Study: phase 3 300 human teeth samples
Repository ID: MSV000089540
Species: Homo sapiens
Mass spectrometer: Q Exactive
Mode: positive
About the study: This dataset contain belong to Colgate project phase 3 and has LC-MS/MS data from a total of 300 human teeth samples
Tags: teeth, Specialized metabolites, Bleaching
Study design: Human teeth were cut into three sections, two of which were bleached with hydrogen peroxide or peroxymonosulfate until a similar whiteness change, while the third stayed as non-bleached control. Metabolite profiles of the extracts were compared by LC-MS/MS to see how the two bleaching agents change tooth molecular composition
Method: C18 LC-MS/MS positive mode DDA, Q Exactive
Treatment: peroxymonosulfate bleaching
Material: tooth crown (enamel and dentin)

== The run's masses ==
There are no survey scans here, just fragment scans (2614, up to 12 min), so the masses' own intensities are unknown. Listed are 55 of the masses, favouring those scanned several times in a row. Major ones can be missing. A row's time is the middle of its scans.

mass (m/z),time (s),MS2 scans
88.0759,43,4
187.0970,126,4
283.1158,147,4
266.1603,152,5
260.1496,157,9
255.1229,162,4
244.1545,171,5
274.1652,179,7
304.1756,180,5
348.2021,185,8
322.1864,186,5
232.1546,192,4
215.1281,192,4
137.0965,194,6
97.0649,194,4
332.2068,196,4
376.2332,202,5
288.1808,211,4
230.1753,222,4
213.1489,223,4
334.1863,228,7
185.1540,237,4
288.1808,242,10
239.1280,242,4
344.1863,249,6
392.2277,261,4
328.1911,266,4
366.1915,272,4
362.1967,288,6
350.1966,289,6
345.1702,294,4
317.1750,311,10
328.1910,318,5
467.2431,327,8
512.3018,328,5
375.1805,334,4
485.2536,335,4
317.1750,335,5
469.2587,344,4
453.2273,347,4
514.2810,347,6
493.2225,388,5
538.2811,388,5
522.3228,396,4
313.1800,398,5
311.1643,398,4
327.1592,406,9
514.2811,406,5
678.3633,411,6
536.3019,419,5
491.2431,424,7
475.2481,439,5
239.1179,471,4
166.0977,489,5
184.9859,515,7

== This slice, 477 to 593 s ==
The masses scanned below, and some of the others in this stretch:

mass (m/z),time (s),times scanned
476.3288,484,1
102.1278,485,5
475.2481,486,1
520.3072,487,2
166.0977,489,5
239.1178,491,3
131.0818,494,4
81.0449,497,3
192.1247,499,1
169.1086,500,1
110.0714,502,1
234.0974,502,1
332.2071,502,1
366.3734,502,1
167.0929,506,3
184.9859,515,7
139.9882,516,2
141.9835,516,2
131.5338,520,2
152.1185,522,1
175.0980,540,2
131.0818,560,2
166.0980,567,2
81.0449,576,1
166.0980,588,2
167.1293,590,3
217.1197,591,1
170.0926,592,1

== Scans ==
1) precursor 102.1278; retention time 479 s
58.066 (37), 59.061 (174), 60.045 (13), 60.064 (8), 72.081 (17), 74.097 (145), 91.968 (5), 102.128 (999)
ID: Assigned product ions: 74.097 C4H12N+, 58.066 C3H8N+. The ion is C6H16N+. Estimated probability 0.97. Likely class: Organonitrogen compounds.

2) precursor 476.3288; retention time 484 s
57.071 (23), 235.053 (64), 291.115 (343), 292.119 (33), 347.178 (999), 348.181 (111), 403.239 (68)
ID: Peaks explained: 347.178 C20H28O3P+, 291.115 C16H20O3P+. [M+NH4]+ of C28H43O3P; best candidate, uncertain: bis(2,4-ditert-butylphenyl) hydrogen phosphite, CC(C)(C)c1ccc(OP(O)Oc2ccc(C(C)(C)C)cc2C(C)(C)C)c(C(C)(C)C)c1. Estimated probability 0.57. Likely class: Benzene and substituted derivatives.
Possible structures for C28H43O3P [M+NH4]+ (probability): bis(2,4-ditert-butylphenyl) hydrogen phosphite, CC(C)(C)c1ccc(OP(O)Oc2ccc(C(C)(C)C)cc2C(C)(C)C)c(C(C)(C)C)c1, p=0.57; none of these, p=0.43

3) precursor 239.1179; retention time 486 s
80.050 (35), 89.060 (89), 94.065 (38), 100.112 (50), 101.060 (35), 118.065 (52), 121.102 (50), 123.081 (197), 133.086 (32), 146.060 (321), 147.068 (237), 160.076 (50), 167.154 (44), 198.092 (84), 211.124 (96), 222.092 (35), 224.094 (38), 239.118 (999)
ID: C15H15N2O+; most likely C15H14N2O as [M+H]+. No structure assigned. This scan alone may not settle the call. Estimated probability 0.86.
Possible structures for C15H14N2O [M+H]+ (probability): 1-methyl-3-(pyridin-4-ylmethyl)-3H-indol-2-one, CN1C(=O)C(Cc2ccncc2)c2ccccc21, p=0.09; 1-methyl-3-(pyridin-3-ylmethyl)-3H-indol-2-one, CN1C(=O)C(Cc2cccnc2)c2ccccc21, p=0.03; none of these, p=0.88

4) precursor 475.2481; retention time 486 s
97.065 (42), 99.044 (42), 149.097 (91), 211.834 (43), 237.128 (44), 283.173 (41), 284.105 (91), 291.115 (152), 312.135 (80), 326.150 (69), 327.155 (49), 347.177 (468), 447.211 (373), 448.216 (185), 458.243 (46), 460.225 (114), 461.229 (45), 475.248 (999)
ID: By mass alone: 149.097 C10H13O+, 99.044 C5H7O2+, 97.065 C6H9O+.

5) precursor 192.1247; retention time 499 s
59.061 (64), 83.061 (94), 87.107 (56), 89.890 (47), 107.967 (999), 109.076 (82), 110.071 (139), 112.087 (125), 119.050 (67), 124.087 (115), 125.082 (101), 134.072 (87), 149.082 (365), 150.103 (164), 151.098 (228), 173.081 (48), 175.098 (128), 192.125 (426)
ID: The ion is C9H14N5+. Estimated probability 0.98.

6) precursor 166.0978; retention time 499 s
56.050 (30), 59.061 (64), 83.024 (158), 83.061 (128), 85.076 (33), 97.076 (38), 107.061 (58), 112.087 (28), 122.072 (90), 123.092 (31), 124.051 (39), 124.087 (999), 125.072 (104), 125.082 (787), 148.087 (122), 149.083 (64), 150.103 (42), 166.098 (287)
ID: C8H12N3O+; most likely C8H11N3O as [M+H]+. No structure assigned. Estimated probability 0.88.
Possible structures for C8H11N3O [M+H]+ (probability): N-(2,5-dimethylpyrimidin-4-yl)acetamide, CC(=O)Nc1nc(C)ncc1C (in silico), p=0.09; CC(=O)Nc1cnc(C)nc1C (in silico), p=0.04; CC(=O)Nc1nc(C)cnc1C (in silico), p=0.04; none of these, p=0.83

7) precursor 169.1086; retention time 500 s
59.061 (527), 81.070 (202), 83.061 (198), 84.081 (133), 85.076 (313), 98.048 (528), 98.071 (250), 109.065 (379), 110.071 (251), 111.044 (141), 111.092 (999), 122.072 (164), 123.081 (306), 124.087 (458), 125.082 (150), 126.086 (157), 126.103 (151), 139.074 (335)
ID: The ion is C7H13N4O+. Estimated probability 0.96.

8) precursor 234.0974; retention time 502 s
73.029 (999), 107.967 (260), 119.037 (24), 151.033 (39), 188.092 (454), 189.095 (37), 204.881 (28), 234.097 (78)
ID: Peaks explained: 188.092 C8H14NO4+, 73.029 C3H5O2+. The ion is C9H16NO6+. Estimated probability 0.99. Likely class: Carboxylic acids and derivatives.
Possible structures for C9H15NO6 [M+H]+ (probability): 2-[bis(2-formyloxyethyl)amino]ethyl formate, O=COCCN(CCOC=O)CCOC=O, p=0.37; 3-[bis(2-formyloxyethyl)amino]propanoic acid, O=COCCN(CCOC=O)CCC(=O)O, p=0.05; 3-[bis(2-carboxyethyl)amino]propanoic acid, O=C(O)CCN(CCC(=O)O)CCC(=O)O, p=0.04; none of these, p=0.54

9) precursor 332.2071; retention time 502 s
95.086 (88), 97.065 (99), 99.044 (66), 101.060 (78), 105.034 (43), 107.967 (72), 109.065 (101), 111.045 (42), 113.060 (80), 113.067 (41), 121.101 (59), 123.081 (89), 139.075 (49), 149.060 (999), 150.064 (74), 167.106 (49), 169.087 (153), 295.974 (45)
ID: C16H30NO6+; most likely C16H26O6 as [M+NH4]+. No structure assigned. This scan alone may not settle the call. Estimated probability 0.82.

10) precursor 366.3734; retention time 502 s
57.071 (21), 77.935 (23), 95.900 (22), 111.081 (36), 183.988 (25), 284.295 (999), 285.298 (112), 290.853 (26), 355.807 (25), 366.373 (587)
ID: [M+H]+ of C24H47NO; probably N-cyclohexyloctadecanamide, CCCCCCCCCCCCCCCCCC(=O)NC1CCCCC1 or a near isomer. Estimated probability 0.76.

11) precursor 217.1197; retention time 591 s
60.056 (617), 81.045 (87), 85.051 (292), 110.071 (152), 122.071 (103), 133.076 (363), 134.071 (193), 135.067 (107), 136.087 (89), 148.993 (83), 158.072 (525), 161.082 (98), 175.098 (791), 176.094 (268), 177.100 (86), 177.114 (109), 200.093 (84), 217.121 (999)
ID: Fragment formulas: 176.094 C8H10N5+, 175.098 C9H11N4+, 158.072 C9H8N3+, 134.071 C7H8N3+, 133.076 C8H9N2+, 110.071 C5H8N3+. The ion is C10H13N6+. Estimated probability 1.00.

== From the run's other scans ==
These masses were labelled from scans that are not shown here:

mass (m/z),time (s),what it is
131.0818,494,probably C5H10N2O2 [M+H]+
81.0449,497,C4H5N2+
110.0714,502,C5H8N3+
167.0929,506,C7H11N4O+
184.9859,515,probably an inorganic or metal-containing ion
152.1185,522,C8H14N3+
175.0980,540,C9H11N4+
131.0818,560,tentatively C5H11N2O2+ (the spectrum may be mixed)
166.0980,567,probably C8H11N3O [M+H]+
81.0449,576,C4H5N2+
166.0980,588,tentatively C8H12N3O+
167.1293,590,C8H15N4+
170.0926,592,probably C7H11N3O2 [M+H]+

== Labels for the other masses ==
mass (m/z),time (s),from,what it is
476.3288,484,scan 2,"tentatively bis(2,4-ditert-butylphenyl) hydrogen phosphite, C28H43O3P [M+NH4]+, usually a lab contaminant"
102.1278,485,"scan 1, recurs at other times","C6H16N+ (perhaps background, or a peak's tail)"
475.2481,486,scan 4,not assigned
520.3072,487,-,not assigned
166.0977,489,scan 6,probably C8H11N3O [M+H]+
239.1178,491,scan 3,probably C15H14N2O [M+H]+
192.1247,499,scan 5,C9H14N5+
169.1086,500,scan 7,C7H13N4O+
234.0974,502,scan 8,C9H16NO6+
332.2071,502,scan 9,probably C16H26O6 [M+NH4]+
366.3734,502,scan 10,"likely N-cyclohexyloctadecanamide or an isomer, C24H47NO [M+H]+, usually a lab contaminant"
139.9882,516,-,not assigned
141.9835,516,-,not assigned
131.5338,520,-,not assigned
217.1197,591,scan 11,C10H13N6+